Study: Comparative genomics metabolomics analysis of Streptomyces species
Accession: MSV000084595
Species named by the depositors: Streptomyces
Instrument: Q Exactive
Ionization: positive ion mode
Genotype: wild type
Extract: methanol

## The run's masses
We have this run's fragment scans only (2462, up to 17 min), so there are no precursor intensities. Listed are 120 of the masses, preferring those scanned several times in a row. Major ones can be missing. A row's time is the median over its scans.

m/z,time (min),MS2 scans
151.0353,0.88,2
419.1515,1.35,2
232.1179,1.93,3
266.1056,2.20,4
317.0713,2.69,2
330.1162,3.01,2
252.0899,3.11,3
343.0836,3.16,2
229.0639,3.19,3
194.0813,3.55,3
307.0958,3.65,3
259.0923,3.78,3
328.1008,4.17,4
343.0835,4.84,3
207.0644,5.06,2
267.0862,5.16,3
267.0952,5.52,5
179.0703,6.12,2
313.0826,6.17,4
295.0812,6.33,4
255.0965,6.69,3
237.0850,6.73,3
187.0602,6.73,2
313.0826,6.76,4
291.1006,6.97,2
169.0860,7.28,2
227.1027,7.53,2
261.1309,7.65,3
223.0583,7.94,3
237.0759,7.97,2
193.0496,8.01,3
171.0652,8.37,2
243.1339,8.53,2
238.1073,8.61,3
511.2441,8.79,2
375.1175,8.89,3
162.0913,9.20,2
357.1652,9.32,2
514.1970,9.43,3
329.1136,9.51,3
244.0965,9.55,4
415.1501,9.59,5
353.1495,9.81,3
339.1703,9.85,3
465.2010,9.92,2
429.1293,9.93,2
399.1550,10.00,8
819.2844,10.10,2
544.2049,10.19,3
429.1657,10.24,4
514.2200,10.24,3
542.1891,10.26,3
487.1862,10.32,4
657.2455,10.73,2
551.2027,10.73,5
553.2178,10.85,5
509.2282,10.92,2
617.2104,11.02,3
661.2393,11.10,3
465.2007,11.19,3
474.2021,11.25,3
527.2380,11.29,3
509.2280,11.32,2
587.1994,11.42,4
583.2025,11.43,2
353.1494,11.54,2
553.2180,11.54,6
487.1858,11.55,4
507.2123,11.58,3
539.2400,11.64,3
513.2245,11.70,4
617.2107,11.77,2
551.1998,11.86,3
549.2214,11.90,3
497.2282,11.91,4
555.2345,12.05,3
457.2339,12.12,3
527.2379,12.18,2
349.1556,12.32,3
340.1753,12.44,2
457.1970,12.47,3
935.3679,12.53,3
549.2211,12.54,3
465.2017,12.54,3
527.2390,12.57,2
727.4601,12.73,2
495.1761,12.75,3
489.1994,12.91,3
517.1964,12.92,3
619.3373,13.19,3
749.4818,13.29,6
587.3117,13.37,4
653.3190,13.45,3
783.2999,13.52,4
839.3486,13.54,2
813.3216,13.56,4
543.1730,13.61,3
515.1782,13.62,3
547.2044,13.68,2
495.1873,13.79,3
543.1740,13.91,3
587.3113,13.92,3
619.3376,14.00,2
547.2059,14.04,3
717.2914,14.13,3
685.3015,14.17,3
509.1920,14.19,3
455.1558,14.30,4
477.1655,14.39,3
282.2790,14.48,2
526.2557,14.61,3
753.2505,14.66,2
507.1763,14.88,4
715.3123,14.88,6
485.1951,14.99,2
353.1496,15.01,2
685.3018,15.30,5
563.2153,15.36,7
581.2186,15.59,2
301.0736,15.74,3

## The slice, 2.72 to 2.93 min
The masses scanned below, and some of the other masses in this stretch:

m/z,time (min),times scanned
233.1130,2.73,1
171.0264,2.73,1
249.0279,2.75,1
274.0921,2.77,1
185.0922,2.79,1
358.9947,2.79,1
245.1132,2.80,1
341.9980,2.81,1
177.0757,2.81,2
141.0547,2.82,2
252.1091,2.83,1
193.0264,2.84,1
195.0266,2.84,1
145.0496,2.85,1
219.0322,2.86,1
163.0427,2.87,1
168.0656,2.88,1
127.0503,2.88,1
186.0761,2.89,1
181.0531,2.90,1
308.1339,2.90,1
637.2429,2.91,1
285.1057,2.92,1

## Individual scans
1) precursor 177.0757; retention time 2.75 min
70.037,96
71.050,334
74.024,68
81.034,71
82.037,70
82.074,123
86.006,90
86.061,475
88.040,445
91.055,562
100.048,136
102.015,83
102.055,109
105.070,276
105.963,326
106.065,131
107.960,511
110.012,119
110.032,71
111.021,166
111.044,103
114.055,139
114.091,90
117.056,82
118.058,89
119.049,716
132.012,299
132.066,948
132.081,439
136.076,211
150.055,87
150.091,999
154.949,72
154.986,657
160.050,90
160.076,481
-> Best ion formula, uncertain: C7H13O5+. Much of the strong signal is not assigned to this ion.

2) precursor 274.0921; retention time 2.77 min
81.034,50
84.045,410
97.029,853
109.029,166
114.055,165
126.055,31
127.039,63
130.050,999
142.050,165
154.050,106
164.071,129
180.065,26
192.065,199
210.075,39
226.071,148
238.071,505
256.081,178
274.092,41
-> Composition C11H16NO7+; not identified further. (p = 0.99). Class: Carboxylic acids and derivatives.
Annotated peaks: 274.092 C11H16NO7+ (precursor); 256.081 C11H14NO6+ loss of H2O; 238.071 C11H12NO5+ loss of 2 H2O; 226.071 C10H12NO5+ loss of CH4O2; 192.065 C10H10NO3+; 164.071 C9H10NO2+; 154.050 C7H8NO3+; 142.050 C6H8NO3+; 130.050 C5H8NO3+; 127.039 C6H7O3+; 114.055 C5H8NO2+; 109.029 C6H5O2+; 97.029 C5H5O2+; 84.045 C4H6NO+; 81.034 C5H5O+
Ranked candidates for C11H17NO8 [M+H-H2O]+: 0.12 N-Fructosyl pyroglutamate, O=C(O)C1CCC(=O)N1CC1(O)OC(CO)C(O)C1O; 0.07 O=C(O)C1CCC(=O)N1CC1(O)OCC(O)C(O)C1O; 0.04 O=C(CN1C(=O)CCC1C(=O)O)C(O)C(O)C(O)CO; 0.77 other

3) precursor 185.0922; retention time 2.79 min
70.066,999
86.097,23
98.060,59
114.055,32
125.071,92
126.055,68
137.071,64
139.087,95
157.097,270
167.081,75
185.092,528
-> Composition C8H13N2O3+; not identified further. (p = 1.00).
Annotated peaks: 185.092 C8H13N2O3+ (precursor); 167.081 C8H11N2O2+ loss of H2O; 157.097 C7H13N2O2+ loss of CO; 139.087 C7H11N2O+ loss of CH2O2; 137.071 C7H9N2O+ loss of CH4O2; 126.055 C6H8NO2+ loss of C2H5NO; 125.071 C6H9N2O+ loss of C2H4O2; 98.060 C5H8NO+ loss of C3H5NO2; 70.066 C4H8N+
Ranked candidates for C8H12N2O3 [M+H]+: 0.47 O=C1NC(CO)C(=O)N2CCCC12; 0.53 other

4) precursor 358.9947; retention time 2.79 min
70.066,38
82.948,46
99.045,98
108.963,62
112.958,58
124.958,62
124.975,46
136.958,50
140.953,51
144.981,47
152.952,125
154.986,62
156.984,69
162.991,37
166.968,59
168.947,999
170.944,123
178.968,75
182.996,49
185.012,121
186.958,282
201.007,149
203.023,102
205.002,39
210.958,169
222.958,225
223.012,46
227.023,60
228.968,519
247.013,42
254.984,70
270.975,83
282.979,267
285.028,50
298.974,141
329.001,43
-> Reads as inorganic or metal-containing ion. (p = 0.65)

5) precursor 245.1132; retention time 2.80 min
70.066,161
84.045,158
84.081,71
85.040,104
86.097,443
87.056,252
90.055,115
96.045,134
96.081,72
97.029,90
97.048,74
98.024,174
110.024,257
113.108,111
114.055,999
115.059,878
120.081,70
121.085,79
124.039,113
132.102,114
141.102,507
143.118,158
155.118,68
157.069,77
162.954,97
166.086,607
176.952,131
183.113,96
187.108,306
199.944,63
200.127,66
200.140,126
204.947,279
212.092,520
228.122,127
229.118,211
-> Likely formula C10H16N2O5 ([M+H]+, ion C10H17N2O5+). This scan alone may not settle the call. (p = 0.79).
Annotated peaks: 187.108 C8H15N2O3+ loss of C2H2O2; 183.113 C9H15N2O2+ loss of CH2O3; 166.086 C9H12NO2+ loss of CH5NO3; 155.118 C8H15N2O+ loss of C2H2O4; 143.118 C7H15N2O+; 141.102 C7H13N2O+; 132.102 C6H14NO2+; 124.039 C6H6NO2+; 120.081 C8H10N+; 114.055 C5H8NO2+; 113.108 C6H13N2+; 110.024 C5H4NO2+; 98.024 C4H4NO2+; 97.029 C5H5O2+; 96.081 C6H10N+; 96.045 C5H6NO+; 90.055 C3H8NO2+; 87.056 C3H7N2O+; 86.097 C5H12N+; 85.040 C3H5N2O+; 84.081 C5H10N+; 84.045 C4H6NO+; 70.066 C4H8N+

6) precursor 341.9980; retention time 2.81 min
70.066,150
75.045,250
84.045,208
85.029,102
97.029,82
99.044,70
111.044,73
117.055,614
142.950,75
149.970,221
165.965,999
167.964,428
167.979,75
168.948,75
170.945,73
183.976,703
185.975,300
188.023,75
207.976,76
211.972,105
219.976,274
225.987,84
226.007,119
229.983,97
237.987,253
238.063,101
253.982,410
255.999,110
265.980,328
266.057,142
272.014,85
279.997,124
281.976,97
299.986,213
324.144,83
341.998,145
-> Precursor loses C3H2O3 to 255.999, C6H8O6 to 165.965. Fragments with one fitting formula: 117.055 C5H9O3+, 111.044 C6H7O2+, 99.044 C5H7O2+, 97.029 C5H5O2+, 85.029 C4H5O2+, 84.045 C4H6NO+, 75.045 C3H7O2+. Commonly read as 84.045 (glutamate or glutamine fragment), though other structures fit. No formula scored well. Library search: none.

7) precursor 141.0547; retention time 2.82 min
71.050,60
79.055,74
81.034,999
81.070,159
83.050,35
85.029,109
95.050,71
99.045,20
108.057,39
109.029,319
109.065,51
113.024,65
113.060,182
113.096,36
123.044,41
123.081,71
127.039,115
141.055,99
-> Composition C7H9O3+; not identified further. (p = 1.00).
Annotated peaks: 141.055 C7H9O3+ (precursor); 127.039 C6H7O3+ loss of CH2; 123.044 C7H7O2+ loss of H2O; 113.060 C6H9O2+ loss of CO; 113.024 C5H5O3+ loss of C2H4; 109.029 C6H5O2+ loss of CH4O; 95.050 C6H7O+ loss of CH2O2; 85.029 C4H5O2+ loss of C3H4O; 81.034 C5H5O+ loss of C2H4O2; 79.055 C6H7+ loss of CH2O3; 71.050 C4H7O+ loss of C3H2O2

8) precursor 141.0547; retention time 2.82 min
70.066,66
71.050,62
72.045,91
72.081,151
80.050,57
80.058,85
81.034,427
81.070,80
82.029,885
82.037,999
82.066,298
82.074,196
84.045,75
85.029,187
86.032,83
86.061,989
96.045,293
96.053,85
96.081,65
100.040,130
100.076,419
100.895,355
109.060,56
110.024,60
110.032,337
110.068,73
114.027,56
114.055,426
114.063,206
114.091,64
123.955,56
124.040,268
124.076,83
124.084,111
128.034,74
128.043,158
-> Best ion formula, uncertain: C7H9O3+. Much of the strong signal is not assigned to this ion.

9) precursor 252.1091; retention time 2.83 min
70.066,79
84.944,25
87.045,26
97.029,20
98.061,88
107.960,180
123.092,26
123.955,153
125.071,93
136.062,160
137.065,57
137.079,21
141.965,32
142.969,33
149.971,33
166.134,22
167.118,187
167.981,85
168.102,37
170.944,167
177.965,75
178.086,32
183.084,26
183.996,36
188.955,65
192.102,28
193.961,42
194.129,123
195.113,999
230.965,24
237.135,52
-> Fragments with one fitting formula: 136.062 C5H6N5+, 125.071 C6H9N2O+, 98.061 C5H8NO+. Commonly read as 136.062 (protonated adenine), though other structures fit. No formula scored well. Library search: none.

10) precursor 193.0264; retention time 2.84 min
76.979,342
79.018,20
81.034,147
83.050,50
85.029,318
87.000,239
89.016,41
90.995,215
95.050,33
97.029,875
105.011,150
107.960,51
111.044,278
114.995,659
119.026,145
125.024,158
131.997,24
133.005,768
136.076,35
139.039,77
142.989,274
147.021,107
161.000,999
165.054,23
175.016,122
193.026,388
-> Best ion formula, uncertain: C7H10ClO4+. (p = 0.88).
Annotated peaks: 193.026 C7H10ClO4+ (precursor); 175.016 C7H8ClO3+ loss of H2O; 161.000 C6H6ClO3+ loss of CH4O; 147.021 C6H8ClO2+ loss of CH2O2; 142.989 C6H4ClO2+; 139.039 C7H7O3+; 133.005 C5H6ClO2+ loss of C2H4O2; 125.024 C6H5O3+; 119.026 C5H8ClO+ loss of C2H2O3; 114.995 C5H4ClO+ loss of C2H6O3; 111.044 C6H7O2+ loss of CH3ClO2; 105.011 C4H6ClO+ loss of C3H4O3; 97.029 C5H5O2+ loss of C2H5ClO2; 90.995 C3H4ClO+; 89.016 C4H6Cl+; 87.000 C4H4Cl+; 85.029 C4H5O2+; 83.050 C5H7O+; 81.034 C5H5O+; 76.979 C2H2ClO+
Ranked candidates for C7H9ClO4 [M+H]+: 0.19 6-chloro-4,5-dihydroxy-3-methoxycyclohex-2-en-1-one, COC1=CC(=O)C(Cl)C(O)C1O; 0.16 Botrysphone A, COC1=CC(=O)C(O)C(O)C1Cl; 0.05 COC(=O)C1(Cl)C(C)C1C(=O)O; 0.60 other

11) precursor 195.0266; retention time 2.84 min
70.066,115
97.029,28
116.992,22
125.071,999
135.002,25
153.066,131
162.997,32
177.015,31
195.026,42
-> No formula scored well. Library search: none.

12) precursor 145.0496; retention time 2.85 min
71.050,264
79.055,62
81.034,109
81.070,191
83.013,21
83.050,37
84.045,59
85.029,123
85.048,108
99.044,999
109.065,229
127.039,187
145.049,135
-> Composition C6H9O4+; not identified further. (p = 1.00).
Annotated peaks: 145.049 C6H9O4+ (precursor); 127.039 C6H7O3+ loss of H2O; 99.044 C5H7O2+ loss of CH2O2; 85.029 C4H5O2+ loss of C2H4O2; 81.034 C5H5O+ loss of CH2O2 + H2O; 71.050 C4H7O+ loss of C2H2O3

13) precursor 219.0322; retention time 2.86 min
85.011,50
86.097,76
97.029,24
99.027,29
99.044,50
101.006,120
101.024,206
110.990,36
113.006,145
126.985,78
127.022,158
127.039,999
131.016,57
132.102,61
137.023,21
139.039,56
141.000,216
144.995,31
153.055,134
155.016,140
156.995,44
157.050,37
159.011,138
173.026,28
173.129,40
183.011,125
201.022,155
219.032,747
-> Composition C8H11O5S+; not identified further. (p = 0.99).
Annotated peaks: 219.032 C8H11O5S+ (precursor); 201.022 C8H9O4S+ loss of H2O; 183.011 C8H7O3S+ loss of 2 H2O; 159.011 C6H7O3S+ loss of C2H4O2; 156.995 C6H5O3S+ loss of C2H6O2; 155.016 C7H7O2S+ loss of CH2O2 + H2O; 153.055 C8H9O3+ loss of H2O2S; 141.000 C6H5O2S+ loss of C2H6O3; 139.039 C7H7O3+ loss of CH4O2S; 131.016 C5H7O2S+ loss of C3H4O3; 127.039 C6H7O3+ loss of C2H4O2S; 127.022 C6H7OS+ loss of C2H4O4; 126.985 C5H3O2S+ loss of C3H8O3; 113.006 C5H5OS+; 101.024 C4H5O3+; 101.006 C4H5OS+; 99.044 C5H7O2+; 85.011 C4H5S+

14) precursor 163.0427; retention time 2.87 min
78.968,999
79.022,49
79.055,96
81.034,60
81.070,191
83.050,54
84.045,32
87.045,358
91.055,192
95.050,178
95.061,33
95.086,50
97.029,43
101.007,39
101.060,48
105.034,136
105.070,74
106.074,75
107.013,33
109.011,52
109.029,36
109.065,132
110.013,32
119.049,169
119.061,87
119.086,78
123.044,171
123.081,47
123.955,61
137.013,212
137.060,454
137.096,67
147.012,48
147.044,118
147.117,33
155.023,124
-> Fragments with one fitting formula: 87.045 C4H7O2+, 83.050 C5H7O+, 81.070 C6H9+. No formula scored well. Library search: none.

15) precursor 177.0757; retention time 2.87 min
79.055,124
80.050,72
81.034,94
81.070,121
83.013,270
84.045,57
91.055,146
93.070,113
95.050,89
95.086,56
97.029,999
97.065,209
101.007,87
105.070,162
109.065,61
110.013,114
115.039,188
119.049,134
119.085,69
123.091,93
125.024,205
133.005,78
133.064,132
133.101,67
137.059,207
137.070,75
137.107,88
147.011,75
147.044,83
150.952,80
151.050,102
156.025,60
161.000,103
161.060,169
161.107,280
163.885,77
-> Likely formula C7H12O5 ([M+H]+, ion C7H13O5+). (p = 0.90).
Annotated peaks: 125.024 C6H5O3+; 115.039 C5H7O3+ loss of C2H6O2; 97.065 C6H9O+ loss of CH4O4; 97.029 C5H5O2+; 95.050 C6H7O+; 83.013 C4H3O2+; 81.070 C6H9+ loss of CH4O5; 81.034 C5H5O+; 79.055 C6H7+

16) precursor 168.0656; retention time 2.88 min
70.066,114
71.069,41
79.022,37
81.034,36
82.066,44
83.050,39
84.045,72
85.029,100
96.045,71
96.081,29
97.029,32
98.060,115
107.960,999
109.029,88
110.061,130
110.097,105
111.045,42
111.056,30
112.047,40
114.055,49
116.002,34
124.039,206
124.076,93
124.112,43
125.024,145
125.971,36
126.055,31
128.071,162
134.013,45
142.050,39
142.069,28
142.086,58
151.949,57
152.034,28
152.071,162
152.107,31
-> Likely formula C8H9NO3 ([M+H]+, ion C8H10NO3+).

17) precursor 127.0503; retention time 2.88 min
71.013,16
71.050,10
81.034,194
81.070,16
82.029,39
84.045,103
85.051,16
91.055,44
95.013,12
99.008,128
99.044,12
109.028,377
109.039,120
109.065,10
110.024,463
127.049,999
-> [M+H]+ of C5H6N2O2; probably Thymine, Cc1cnc(O)nc1O or a near isomer.

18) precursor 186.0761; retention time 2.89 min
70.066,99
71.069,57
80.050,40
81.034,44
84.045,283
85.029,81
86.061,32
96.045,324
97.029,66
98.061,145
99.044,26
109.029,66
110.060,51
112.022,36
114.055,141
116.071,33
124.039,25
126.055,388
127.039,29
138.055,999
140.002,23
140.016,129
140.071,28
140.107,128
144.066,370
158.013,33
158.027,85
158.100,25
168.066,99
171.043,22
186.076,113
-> Composition C8H12NO4+; not identified further. (p = 1.00). Class: Organooxygen compounds.
Annotated peaks: 186.076 C8H12NO4+ (precursor); 168.066 C8H10NO3+ loss of H2O; 144.066 C6H10NO3+ loss of C2H2O; 138.055 C7H8NO2+ loss of CH4O2; 126.055 C6H8NO2+ loss of C2H4O2; 114.055 C5H8NO2+ loss of C3H4O2; 110.060 C6H8NO+ loss of C2H4O3; 109.029 C6H5O2+ loss of C2H7NO2; 98.061 C5H8NO+ loss of C3H4O3; 97.029 C5H5O2+ loss of C3H7NO2; 96.045 C5H6NO+ loss of C3H6O3; 85.029 C4H5O2+; 84.045 C4H6NO+; 81.034 C5H5O+; 70.066 C4H8N+

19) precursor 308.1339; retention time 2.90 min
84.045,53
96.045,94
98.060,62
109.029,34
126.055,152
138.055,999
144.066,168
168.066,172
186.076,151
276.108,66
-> Likely formula C12H21NO8 ([M+H]+, ion C12H22NO8+). (p = 0.99).
Annotated peaks: 276.108 C11H18NO7+ loss of CH4O; 186.076 C8H12NO4+; 168.066 C8H10NO3+; 144.066 C6H10NO3+; 138.055 C7H8NO2+; 126.055 C6H8NO2+; 98.060 C5H8NO+; 96.045 C5H6NO+; 84.045 C4H6NO+
Ranked candidates for C12H21NO8 [M+H]+: 0.47 COC1OC(CO)C(O)C(OC(C)C(=O)O)C1NC(C)=O; 0.53 other

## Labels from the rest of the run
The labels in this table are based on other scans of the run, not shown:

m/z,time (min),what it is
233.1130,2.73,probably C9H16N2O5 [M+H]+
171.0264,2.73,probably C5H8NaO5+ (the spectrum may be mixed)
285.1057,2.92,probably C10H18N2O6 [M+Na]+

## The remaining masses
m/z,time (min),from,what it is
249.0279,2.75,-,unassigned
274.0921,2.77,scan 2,C11H16NO7+
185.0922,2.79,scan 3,C8H13N2O3+
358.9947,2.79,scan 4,probably an inorganic or metal-containing ion
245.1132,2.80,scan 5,probably C10H16N2O5 [M+H]+
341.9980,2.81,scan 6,unassigned
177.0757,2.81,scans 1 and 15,probably C7H12O5 [M+H]+
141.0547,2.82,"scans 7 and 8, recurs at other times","C7H9O3+ (perhaps background, or a peak's tail)"
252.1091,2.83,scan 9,unassigned
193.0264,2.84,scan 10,tentatively C7H10ClO4+
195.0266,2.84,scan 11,unassigned
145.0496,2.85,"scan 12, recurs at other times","C6H9O4+ (perhaps background, or a peak's tail)"
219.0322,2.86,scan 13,C8H11O5S+
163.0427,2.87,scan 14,unassigned
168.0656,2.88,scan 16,probably C8H9NO3 [M+H]+
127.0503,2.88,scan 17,"likely Thymine or an isomer, C5H6N2O2 [M+H]+"
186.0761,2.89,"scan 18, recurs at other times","C8H12NO4+ (perhaps background, or a peak's tail)"
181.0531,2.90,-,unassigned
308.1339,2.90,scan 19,probably C12H21NO8 [M+H]+
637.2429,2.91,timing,probably [2M+Na]+ of the molecule that gives 308.1339 (C12H21NO8)

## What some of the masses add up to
- At 2.90 min, 2 masses probably come from one molecule, C12H21NO8: 308.1339 [M+H]+ and 637.2429 [2M+Na]+.